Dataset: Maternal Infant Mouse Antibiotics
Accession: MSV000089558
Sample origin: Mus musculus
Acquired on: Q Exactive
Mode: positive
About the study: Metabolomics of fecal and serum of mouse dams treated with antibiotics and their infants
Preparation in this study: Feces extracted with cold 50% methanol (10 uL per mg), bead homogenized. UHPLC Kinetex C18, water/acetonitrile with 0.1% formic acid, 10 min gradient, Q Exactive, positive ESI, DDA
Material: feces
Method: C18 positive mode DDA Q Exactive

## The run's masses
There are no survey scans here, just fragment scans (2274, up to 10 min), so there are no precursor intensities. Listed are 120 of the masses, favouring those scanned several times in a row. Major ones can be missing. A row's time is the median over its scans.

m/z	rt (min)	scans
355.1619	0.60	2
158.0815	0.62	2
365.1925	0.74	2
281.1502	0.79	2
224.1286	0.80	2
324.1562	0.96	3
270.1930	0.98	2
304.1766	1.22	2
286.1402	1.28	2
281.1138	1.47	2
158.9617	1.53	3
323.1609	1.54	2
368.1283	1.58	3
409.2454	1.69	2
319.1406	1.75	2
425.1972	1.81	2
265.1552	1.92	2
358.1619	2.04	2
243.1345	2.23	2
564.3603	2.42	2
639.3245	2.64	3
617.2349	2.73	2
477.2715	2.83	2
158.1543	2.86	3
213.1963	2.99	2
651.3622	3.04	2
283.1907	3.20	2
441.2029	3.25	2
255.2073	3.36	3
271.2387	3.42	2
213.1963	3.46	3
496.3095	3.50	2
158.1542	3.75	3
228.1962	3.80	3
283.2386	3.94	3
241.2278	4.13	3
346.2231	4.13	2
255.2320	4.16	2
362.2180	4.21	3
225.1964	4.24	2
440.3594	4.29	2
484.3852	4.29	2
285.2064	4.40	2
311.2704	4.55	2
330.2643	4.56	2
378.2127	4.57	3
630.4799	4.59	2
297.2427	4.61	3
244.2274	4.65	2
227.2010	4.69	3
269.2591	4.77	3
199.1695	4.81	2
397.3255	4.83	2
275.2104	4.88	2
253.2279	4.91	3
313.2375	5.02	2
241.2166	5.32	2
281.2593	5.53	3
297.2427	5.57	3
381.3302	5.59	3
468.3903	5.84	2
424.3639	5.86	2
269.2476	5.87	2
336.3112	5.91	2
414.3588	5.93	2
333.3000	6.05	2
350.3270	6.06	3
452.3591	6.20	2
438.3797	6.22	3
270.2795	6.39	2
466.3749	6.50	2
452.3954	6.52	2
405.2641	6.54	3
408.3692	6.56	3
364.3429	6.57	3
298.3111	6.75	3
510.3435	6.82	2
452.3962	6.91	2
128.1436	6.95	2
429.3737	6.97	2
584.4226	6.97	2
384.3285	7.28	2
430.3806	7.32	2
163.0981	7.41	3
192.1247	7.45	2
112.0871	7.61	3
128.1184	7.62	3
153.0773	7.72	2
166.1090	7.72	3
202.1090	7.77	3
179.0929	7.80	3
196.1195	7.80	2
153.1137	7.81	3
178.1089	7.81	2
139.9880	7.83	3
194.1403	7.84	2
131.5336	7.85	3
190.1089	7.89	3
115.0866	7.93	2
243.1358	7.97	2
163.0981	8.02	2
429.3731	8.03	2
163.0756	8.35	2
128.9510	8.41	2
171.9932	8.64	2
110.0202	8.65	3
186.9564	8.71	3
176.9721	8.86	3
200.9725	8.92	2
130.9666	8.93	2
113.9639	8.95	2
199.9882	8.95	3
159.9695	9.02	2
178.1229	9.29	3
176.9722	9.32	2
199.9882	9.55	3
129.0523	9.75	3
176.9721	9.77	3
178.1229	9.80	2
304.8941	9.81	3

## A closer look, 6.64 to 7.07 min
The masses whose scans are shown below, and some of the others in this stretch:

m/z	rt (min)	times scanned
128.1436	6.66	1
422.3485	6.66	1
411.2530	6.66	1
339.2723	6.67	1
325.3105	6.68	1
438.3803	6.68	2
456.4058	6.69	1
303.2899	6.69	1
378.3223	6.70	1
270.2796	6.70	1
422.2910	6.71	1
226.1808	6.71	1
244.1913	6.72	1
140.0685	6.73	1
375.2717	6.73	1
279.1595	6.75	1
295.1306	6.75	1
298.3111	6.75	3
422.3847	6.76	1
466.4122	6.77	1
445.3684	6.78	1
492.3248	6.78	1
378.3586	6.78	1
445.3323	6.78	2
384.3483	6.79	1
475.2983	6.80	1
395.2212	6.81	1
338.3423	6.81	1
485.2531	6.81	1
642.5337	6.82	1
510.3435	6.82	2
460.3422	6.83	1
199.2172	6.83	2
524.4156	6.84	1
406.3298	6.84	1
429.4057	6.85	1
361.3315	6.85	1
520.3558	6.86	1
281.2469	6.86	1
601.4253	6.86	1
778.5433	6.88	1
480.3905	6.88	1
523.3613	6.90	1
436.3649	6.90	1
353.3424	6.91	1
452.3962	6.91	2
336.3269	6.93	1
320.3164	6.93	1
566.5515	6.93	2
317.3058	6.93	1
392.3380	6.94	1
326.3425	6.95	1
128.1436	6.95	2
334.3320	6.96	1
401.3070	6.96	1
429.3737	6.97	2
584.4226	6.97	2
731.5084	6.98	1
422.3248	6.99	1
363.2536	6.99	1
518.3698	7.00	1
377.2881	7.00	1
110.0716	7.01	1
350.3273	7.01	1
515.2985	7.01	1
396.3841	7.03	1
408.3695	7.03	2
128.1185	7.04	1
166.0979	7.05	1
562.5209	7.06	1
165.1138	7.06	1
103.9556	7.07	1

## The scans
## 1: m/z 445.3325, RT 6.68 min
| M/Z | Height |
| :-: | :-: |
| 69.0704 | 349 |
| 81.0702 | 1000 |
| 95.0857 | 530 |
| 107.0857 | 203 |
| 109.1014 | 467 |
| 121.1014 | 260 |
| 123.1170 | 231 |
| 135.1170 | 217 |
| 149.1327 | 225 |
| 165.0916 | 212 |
Assigned product ions: 95.0857 C7H11+, 81.0702 C6H9+. Ion formula C28H45O4+; adduct and structure open. Likely class: Prenol lipids.

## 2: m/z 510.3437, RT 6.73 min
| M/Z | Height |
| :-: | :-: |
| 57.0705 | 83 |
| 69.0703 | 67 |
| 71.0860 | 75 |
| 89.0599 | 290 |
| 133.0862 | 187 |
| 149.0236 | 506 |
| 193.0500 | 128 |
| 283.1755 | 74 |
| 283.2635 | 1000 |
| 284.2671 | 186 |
Assigned ions: 283.2635 C18H35O2+, 193.0500 C10H9O4+, 149.0236 C8H5O3+. C28H48NO7+; most likely C28H44O7 as [M+NH4]+. No structure assigned.

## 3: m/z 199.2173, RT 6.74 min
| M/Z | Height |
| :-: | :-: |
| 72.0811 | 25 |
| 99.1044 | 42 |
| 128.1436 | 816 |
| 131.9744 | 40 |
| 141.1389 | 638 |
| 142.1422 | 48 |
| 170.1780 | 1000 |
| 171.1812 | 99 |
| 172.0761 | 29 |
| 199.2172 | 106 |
Fragment formulas: 141.1389 C8H17N2+, 128.1436 C8H18N+. Best formula C12H26N2 as [M+H]+; not identified further.

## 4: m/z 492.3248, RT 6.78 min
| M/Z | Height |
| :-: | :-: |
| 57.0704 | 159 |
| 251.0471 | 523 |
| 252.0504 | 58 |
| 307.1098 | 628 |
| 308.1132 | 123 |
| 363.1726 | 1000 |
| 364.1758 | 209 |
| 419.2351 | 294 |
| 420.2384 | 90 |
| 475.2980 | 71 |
C28H47NO4P+; most likely C28H43O4P as [M+NH4]+. No structure assigned.
Candidates for C28H43O4P [M+NH4]+, with the chance of each:
bis(2,4-ditert-butylphenyl) hydrogen phosphate, CC(C)(C)c1ccc(OP(=O)(O)Oc2ccc(C(C)(C)C)cc2C(C)(C)C)c(C(C)(C)C)c1 (51%)
bis(2,6-ditert-butylphenyl) hydrogen phosphate, CC(C)(C)c1cccc(C(C)(C)C)c1OP(=O)(O)Oc1c(C(C)(C)C)cccc1C(C)(C)C (4%)
bis(3,5-ditert-butylphenyl) hydrogen phosphate, CC(C)(C)c1cc(OP(=O)(O)Oc2cc(C(C)(C)C)cc(C(C)(C)C)c2)cc(C(C)(C)C)c1 (3%)
not listed (42%)

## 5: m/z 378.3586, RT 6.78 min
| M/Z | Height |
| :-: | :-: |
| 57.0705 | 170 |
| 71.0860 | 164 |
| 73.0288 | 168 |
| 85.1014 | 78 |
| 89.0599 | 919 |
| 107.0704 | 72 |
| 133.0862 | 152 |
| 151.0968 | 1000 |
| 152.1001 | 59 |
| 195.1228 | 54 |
[M+NH4]+ of C21H44O4; a weak lead is 2-[2-(2-pentadecoxyethoxy)ethoxy]ethanol, CCCCCCCCCCCCCCCOCCOCCOCCO or something close to it.
Candidates for C21H44O4 [M+NH4]+, with the chance of each:
2-[2-(2-pentadecoxyethoxy)ethoxy]ethanol, CCCCCCCCCCCCCCCOCCOCCOCCO (48%)
not listed (52%)

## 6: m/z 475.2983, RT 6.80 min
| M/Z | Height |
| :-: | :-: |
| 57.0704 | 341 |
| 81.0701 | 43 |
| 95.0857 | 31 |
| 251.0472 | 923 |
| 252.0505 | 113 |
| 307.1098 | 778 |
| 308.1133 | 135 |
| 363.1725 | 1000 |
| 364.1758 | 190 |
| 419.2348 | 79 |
Appears at about the same time as scan 4, and the two masses fit one molecule, C28H43O4P, as [M+NH4]+ there and [M+H]+ here. The ion is then C28H44O4P+.

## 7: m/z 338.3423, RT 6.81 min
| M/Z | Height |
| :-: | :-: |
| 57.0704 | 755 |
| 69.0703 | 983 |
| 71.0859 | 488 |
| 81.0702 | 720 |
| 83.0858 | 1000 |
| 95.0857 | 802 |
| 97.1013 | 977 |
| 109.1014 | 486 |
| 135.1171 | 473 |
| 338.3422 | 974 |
Assigned ions: 83.0858 C6H11+, 69.0703 C5H9+. Ion formula C22H44NO+; adduct and structure open. Likely class: Fatty Acyls.

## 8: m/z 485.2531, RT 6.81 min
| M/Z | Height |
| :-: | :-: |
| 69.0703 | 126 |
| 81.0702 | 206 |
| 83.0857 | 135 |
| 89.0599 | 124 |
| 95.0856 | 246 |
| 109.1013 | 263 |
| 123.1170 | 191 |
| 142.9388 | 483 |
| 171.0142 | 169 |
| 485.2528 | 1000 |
By mass alone: 123.1170 C9H15+, 109.1013 C8H13+, 95.0856 C7H11+, 83.0857 C6H11+, 81.0702 C6H9+.

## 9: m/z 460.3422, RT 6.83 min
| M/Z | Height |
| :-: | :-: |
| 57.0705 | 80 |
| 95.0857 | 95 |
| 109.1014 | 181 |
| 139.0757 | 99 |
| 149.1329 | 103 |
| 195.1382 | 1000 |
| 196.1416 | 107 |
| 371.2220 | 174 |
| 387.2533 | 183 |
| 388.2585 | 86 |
Peaks explained: 387.2533 C24H35O4+, 195.1382 C12H19O2+, 149.1329 C11H17+, 139.0757 C8H11O2+, 109.1014 C8H13+, 95.0857 C7H11+. C28H46NO4+; most likely C28H42O4 as [M+NH4]+. No structure assigned.

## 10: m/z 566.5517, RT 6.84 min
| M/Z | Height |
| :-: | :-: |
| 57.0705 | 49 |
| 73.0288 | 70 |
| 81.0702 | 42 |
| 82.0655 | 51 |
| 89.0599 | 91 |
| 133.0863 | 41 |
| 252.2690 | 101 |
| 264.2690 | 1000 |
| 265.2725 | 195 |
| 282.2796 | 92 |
Fragments: 282.2796 C18H36NO+, 264.2690 C18H34N+, 252.2690 C17H34N+, 73.0288 C3H5O2+. ceramide; Cer 18:1;O2/18:0; C36H71NO3; [M+H]+.

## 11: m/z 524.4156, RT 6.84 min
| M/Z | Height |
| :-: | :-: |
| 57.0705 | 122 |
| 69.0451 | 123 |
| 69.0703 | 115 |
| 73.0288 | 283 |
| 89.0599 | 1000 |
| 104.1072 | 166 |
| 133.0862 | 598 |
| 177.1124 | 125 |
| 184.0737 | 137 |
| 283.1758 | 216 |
Tentative formulas, best first: C27H58NO8+, score 0.27. By mass alone: 133.0862 C6H13O3+, 104.1072 C5H14NO+, 89.0599 C4H9O2+, 73.0288 C3H5O2+, 69.0451 C3H5N2+.

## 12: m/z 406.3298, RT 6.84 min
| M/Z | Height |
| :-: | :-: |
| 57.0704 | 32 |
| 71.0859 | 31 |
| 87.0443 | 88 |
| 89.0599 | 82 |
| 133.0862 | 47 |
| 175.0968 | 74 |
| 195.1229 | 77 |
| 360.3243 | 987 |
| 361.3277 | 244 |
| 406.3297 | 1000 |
C23H45NNaO3+; most likely C23H45NO3 as [M+Na]+. No structure assigned. This ion alone may not settle the call.

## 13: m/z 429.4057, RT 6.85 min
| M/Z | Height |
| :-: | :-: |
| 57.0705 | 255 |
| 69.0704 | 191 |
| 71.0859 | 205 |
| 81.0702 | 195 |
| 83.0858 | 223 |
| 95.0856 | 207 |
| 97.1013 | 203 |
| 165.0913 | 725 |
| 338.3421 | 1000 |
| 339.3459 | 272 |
Ion formula C25H53N2O3+; adduct and structure open. This scan alone may not settle the call.

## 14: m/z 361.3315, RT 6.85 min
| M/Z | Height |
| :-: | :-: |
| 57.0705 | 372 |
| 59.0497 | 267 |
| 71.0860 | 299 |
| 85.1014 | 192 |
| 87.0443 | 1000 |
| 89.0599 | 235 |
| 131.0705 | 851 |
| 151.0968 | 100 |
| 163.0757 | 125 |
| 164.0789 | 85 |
Appears at about the same time as scan 5, and the two masses fit one molecule, C21H44O4, as [M+NH4]+ there and [M+H]+ here. So this ion is probably C21H45O4+.

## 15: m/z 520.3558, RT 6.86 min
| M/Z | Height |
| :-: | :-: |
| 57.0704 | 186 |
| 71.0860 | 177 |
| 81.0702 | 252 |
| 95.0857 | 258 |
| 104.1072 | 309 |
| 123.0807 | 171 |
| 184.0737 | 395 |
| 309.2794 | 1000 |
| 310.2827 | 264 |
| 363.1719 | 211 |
Tentative formulas, best first: C30H51NO4P+, score 0.83. Under C30H51NO4P+: fragments: 184.0737 C5H15NO4P+, 104.1072 C5H14NO+, 95.0857 C7H11+.

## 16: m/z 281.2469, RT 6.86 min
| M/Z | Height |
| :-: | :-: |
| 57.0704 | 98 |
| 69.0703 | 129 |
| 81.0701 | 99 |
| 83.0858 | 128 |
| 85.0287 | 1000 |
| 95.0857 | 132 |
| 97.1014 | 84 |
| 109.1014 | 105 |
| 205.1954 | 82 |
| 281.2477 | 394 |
C18H33O2+; most likely C18H32O2 as [M+H]+. No structure assigned.
Candidates for C18H32O2 [M+H]+, with the chance of each:
CCCCCCCCCCCCC1CC(=O)C=C(C)O1 (in silico) (13%)
5,5-dihexylcyclohexane-1,3-dione, CCCCCCC1(CCCCCC)CC(=O)CC(=O)C1 (7%)
not listed (80%)

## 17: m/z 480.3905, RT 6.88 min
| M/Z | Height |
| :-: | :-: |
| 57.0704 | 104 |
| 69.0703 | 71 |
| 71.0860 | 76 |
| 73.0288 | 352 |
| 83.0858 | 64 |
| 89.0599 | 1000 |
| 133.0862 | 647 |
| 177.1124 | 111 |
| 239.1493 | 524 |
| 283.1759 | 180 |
Assigned product ions: 239.1493 C10H23O6+, 73.0288 C3H5O2+. C25H54NO7+; most likely C25H50O7 as [M+NH4]+. No structure assigned. Likely class: Carboxylic acids and derivatives.
Candidates for C25H50O7 [M+NH4]+, with the chance of each:
CCCCCCCCCCCCCCOCCOCCOCCOCCOCCOC=O (in silico) (11%)
CCCCCCCCCCCCCOCCOCCOCCOCCOCCOC(C)=O (5%)
not listed (84%)

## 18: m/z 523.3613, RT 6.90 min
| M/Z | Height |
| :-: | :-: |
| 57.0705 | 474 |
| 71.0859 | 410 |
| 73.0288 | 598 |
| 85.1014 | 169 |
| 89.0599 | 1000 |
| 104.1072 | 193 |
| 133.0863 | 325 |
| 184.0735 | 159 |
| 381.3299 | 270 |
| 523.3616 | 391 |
Fragment formulas: 73.0288 C3H5O2+, 57.0705 C4H9+. Ion formula probably C28H52NaO7+.

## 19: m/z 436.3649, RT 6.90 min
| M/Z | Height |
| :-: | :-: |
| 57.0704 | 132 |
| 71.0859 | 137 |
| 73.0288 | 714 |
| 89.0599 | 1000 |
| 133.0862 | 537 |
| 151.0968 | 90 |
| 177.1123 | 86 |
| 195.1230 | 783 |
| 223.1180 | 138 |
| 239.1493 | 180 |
Assigned ions: 239.1493 C10H23O6+, 195.1230 C8H19O5+, 73.0288 C3H5O2+. C23H50NO6+; most likely C23H46O6 as [M+NH4]+. No structure assigned. Likely class: Carboxylic acids and derivatives.
Candidates for C23H46O6 [M+NH4]+, with the chance of each:
CCCCCCCCCCCCCCOCCOCCOCCOCCOC=O (in silico) (21%)
not listed (79%)

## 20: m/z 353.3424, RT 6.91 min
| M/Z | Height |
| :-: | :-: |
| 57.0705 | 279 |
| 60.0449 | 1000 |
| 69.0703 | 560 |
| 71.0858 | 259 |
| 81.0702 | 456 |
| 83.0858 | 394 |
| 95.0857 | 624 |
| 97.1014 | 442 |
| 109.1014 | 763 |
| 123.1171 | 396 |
Assigned ions: 109.1014 C8H13+, 95.0857 C7H11+. C23H45O2+; most likely C23H44O2 as [M+H]+. No structure assigned.

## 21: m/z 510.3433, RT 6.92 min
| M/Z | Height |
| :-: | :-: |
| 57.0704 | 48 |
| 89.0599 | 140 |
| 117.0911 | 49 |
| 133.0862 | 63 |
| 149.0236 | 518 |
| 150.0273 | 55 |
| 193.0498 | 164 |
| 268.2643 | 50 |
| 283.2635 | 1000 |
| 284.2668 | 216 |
Assigned product ions: 283.2635 C18H35O2+, 149.0236 C8H5O3+. C28H48NO7+; most likely C28H44O7 as [M+NH4]+. No structure assigned.

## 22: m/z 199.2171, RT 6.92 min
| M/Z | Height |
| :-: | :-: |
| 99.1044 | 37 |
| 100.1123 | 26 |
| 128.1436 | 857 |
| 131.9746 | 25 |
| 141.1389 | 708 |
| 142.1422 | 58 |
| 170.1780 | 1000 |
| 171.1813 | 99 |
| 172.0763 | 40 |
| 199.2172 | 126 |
Peaks explained: 141.1389 C8H17N2+, 128.1436 C8H18N+. Formula only (level 4): C12H26N2, [M+H]+.

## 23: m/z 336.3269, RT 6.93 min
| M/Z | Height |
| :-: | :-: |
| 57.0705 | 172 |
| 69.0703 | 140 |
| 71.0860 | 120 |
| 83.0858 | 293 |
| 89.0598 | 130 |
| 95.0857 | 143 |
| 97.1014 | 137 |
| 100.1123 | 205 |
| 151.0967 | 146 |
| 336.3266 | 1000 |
Fragments: 100.1123 C6H14N+, 97.1014 C7H13+, 95.0857 C7H11+, 83.0858 C6H11+, 69.0703 C5H9+, 57.0705 C4H9+. C22H42NO+; most likely C22H41NO as [M+H]+. No structure assigned.

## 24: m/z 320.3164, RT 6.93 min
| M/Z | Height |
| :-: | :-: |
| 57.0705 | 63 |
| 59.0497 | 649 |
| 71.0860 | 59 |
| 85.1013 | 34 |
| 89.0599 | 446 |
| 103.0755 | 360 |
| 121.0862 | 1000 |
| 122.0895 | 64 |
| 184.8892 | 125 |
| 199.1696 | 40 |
Assigned product ions: 121.0862 C5H13O3+, 103.0755 C5H11O2+, 59.0497 C3H7O+, 57.0705 C4H9+. [M+NH4]+ of C18H38O3; a weak lead is 1-[2-(2-methoxyethoxy)ethoxy]tridecane, CCCCCCCCCCCCCOCCOCCOC or something close to it. Likely class: Organooxygen compounds.

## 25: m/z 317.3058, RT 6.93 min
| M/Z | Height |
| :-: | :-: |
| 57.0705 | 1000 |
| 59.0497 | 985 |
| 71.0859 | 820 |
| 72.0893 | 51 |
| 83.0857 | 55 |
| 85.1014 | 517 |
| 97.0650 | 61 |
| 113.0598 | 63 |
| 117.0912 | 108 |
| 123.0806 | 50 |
Fragment formulas: 59.0497 C3H7O+, 57.0705 C4H9+. C19H41O3+; most likely C19H40O3 as [M+H]+. No structure assigned.

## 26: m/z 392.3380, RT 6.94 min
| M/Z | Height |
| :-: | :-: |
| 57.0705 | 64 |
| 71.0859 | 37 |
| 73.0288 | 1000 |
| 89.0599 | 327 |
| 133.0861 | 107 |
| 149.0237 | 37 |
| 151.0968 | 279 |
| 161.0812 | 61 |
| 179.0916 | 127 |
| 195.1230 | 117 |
Tentative formulas, best first: C21H46NO5+, score 0.81. The first would be C21H42O5 as [M+NH4]+. Under C21H46NO5+: assigned product ions: 179.0916 C7H15O5+, 151.0968 C6H15O4+, 73.0288 C3H5O2+.

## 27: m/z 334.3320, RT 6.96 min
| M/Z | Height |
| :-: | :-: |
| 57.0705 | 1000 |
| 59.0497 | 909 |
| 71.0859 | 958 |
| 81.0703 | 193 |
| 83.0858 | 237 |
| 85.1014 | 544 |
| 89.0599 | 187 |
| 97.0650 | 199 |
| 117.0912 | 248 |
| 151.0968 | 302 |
Comes out with scan 25, and together they fit one molecule, C19H40O3, as [M+H]+ there and [M+NH4]+ here. The ion is then C19H44NO3+.

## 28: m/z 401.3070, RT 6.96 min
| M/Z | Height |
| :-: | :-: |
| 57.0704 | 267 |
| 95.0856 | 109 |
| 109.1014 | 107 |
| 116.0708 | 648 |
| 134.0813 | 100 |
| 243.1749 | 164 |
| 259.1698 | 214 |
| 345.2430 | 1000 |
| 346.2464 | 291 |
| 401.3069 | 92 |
By mass alone: 134.0813 C5H12NO3+, 116.0708 C5H10NO2+, 109.1014 C8H13+, 95.0856 C7H11+, 57.0704 C4H9+.

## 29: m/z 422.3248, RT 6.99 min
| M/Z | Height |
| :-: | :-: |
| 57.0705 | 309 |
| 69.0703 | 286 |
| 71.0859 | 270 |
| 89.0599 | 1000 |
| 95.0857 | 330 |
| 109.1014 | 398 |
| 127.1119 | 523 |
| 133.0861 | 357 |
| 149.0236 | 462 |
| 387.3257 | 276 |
By mass alone: 133.0861 C6H13O3+, 127.1119 C8H15O+, 109.1014 C8H13+, 95.0857 C7H11+, 89.0599 C4H9O2+.

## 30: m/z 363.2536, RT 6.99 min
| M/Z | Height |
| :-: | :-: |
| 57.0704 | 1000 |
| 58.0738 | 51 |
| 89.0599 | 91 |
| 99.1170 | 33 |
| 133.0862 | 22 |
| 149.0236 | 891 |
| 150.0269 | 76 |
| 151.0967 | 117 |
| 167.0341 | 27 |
Assigned ions: 151.0967 C6H15O4+, 149.0236 C8H5O3+, 57.0704 C4H9+. Ion formula C22H35O4+; adduct and structure open. Likely class: Benzene and substituted derivatives.

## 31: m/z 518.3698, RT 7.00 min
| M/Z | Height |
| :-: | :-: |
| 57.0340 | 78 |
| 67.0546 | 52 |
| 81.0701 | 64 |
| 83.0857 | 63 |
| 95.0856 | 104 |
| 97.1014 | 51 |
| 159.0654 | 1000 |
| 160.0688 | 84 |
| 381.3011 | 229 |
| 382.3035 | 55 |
Peaks explained: 381.3011 C23H41O4+, 159.0654 C7H11O4+. C27H52NO8+; most likely C27H48O8 as [M+NH4]+. No structure assigned.
Candidates for C27H48O8 [M+NH4]+, with the chance of each:
2,3-diacetyloxypropyl 12-acetyloxyoctadecanoate, CCCCCCC(CCCCCCCCCCC(=O)OCC(COC(C)=O)OC(C)=O)OC(C)=O (45%)
1,3-diacetyloxypropan-2-yl 12-acetyloxyoctadecanoate, CCCCCCC(CCCCCCCCCCC(=O)OC(COC(C)=O)COC(C)=O)OC(C)=O (7%)
CCCCCCCC(CCCCCCCCCC(=O)OCC(COC(C)=O)OC(C)=O)OC(C)=O (6%)
2,3-diacetyloxypropyl 9-acetyloxyoctadecanoate, CCCCCCCCCC(CCCCCCCC(=O)OCC(COC(C)=O)OC(C)=O)OC(C)=O (4%)
1,3-diacetyloxypropan-2-yl 10-acetyloxyoctadecanoate, CCCCCCCCC(CCCCCCCCC(=O)OC(COC(C)=O)COC(C)=O)OC(C)=O (3%)
not listed (35%)

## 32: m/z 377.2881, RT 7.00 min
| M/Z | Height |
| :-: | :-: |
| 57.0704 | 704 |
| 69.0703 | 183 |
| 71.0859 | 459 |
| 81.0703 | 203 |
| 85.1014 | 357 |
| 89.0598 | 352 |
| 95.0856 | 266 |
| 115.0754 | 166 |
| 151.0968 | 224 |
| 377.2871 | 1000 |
By mass alone: 95.0856 C7H11+, 89.0598 C4H9O2+, 85.1014 C6H13+, 71.0859 C5H11+, 57.0704 C4H9+.

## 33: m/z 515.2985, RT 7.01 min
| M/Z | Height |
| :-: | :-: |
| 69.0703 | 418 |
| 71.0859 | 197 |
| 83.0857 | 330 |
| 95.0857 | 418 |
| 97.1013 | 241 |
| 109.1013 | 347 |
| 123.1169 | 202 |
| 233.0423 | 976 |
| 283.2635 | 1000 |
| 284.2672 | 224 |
Tentative formulas, best first: C23H48O10P+, score 0.28; C28H44NaO7+, score 0.10. By mass alone: 109.1013 C8H13+, 97.1013 C7H13+, 95.0857 C7H11+, 83.0857 C6H11+, 69.0703 C5H9+.

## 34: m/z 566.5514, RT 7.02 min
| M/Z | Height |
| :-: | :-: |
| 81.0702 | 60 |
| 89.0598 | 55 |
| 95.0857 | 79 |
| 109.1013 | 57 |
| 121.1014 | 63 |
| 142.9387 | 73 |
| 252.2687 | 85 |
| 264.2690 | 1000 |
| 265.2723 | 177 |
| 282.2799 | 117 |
Assigned product ions: 282.2799 C18H36NO+, 264.2690 C18H34N+. Cer 18:1;O2/18:0, C36H71NO3, [M+H]+; ceramide by its class-specific fragments.

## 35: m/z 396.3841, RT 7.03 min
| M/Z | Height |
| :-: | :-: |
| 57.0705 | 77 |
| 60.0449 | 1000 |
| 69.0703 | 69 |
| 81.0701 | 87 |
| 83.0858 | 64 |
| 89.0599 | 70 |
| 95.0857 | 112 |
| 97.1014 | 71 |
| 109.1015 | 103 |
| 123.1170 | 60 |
Fragment formulas: 109.1015 C8H13+, 97.1014 C7H13+, 95.0857 C7H11+, 81.0701 C6H9+, 60.0449 C2H6NO+, 57.0705 C4H9+. Ion formula probably C25H50NO2+.

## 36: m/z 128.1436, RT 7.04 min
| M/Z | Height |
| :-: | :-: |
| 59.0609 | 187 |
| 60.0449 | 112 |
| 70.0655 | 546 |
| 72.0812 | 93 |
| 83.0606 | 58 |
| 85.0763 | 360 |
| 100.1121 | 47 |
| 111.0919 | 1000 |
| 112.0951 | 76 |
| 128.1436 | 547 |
Fragments: 72.0812 C4H10N+, 70.0655 C4H8N+. C8H18N+; most likely C8H17N as [M+H]+. No structure assigned. Much of the strong signal is not assigned to this ion.

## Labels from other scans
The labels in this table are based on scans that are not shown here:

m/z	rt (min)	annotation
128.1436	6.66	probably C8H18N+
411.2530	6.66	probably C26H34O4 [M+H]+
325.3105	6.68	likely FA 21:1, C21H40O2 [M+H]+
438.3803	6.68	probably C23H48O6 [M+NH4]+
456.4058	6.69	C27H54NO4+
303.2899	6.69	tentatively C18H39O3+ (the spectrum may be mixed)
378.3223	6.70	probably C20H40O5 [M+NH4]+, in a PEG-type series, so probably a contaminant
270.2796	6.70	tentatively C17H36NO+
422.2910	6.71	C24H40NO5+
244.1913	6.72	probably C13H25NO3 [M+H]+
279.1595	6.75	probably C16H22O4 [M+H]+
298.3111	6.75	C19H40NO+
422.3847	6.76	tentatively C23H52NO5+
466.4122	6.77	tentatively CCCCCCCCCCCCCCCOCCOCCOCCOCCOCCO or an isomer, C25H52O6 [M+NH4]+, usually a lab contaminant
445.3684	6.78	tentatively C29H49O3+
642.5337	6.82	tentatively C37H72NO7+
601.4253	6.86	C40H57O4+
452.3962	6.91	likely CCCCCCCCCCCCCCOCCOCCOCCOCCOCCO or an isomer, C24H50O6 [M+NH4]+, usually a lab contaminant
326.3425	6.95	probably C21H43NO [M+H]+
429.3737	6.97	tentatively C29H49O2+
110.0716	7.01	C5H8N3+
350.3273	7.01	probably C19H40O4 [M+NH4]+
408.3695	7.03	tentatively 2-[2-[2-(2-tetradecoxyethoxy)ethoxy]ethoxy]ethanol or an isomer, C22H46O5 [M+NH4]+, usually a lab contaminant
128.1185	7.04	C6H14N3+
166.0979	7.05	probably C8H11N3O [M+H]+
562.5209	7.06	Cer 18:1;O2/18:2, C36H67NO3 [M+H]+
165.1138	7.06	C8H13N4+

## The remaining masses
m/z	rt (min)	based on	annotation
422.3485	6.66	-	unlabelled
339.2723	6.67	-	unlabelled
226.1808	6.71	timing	probably [M+H-H2O]+ of the molecule that gives 244.1913 (C13H25NO3)
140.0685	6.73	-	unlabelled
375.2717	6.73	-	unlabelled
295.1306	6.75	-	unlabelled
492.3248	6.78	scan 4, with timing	probably [M+NH4]+ of the molecule that gives 475.2983 (C28H43O4P)
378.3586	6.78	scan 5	tentatively 2-[2-(2-pentadecoxyethoxy)ethoxy]ethanol or an isomer, C21H44O4 [M+NH4]+, usually a lab contaminant
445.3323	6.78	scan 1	C28H45O4+
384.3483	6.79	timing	probably [M+H]+ of the molecule that gives 406.3298 (C23H45NO3)
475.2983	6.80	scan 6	probably C28H43O4P [M+H]+
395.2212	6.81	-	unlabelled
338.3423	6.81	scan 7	C22H44NO+
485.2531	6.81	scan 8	unlabelled
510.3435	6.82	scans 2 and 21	probably C28H44O7 [M+NH4]+
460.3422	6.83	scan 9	probably C28H42O4 [M+NH4]+
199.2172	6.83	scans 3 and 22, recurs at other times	probably C12H26N2 [M+H]+ (perhaps background, or a peak's tail)
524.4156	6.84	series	likely a PEG-type polymer or detergent, one of a series with steps of C2H4O
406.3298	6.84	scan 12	probably C23H45NO3 [M+Na]+
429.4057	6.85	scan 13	probably C25H53N2O3+
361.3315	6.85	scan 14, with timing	probably [M+H]+ of the molecule that gives 378.3586 (tentatively 2-[2-(2-pentadecoxyethoxy)ethoxy]ethanol or an isomer), usually a lab contaminant
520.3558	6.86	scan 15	unlabelled
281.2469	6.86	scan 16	probably C18H32O2 [M+H]+
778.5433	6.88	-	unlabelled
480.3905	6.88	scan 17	probably C25H50O7 [M+NH4]+, in a PEG-type series, so probably a contaminant
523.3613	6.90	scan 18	tentatively C28H52NaO7+
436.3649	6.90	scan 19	probably C23H46O6 [M+NH4]+, in a PEG-type series, so probably a contaminant
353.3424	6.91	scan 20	probably C23H44O2 [M+H]+
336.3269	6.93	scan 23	probably C22H41NO [M+H]+
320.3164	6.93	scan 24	tentatively 1-[2-(2-methoxyethoxy)ethoxy]tridecane or an isomer, C18H38O3 [M+NH4]+
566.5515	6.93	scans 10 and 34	Cer 18:1;O2/18:0, C36H71NO3 [M+H]+
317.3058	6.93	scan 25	probably C19H40O3 [M+H]+
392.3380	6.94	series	likely a PEG-type polymer or detergent, one of a series with steps of C2H4O
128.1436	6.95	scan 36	probably C8H17N [M+H]+ (the spectrum may be mixed)
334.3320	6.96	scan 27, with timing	probably [M+NH4]+ of the molecule that gives 317.3058 (C19H40O3)
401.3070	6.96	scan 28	unlabelled
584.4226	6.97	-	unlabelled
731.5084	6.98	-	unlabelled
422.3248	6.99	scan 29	unlabelled
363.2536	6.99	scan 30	C22H35O4+
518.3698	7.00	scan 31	probably C27H48O8 [M+NH4]+
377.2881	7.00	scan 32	unlabelled
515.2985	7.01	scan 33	unlabelled
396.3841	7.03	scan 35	tentatively C25H50NO2+
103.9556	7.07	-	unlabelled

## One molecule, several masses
- At 6.72 min, 2 masses probably come from one molecule, C13H25NO3: 244.1913 [M+H]+ and 226.1808 [M+H-H2O]+.
- At 6.78 min, 2 masses probably come from one molecule, tentatively 2-[2-(2-pentadecoxyethoxy)ethoxy]ethanol or an isomer (C21H44O4), usually a lab contaminant: 378.3586 [M+NH4]+ and 361.3315 [M+H]+.
- At 6.80 min, 2 masses probably come from one molecule, C28H43O4P: 475.2983 [M+H]+ and 492.3248 [M+NH4]+.
- At 6.84 min, 2 masses probably come from one molecule, C23H45NO3: 406.3298 [M+Na]+ and 384.3483 [M+H]+.
- At 6.93 min, 2 masses probably come from one molecule, C19H40O3: 317.3058 [M+H]+ and 334.3320 [M+NH4]+.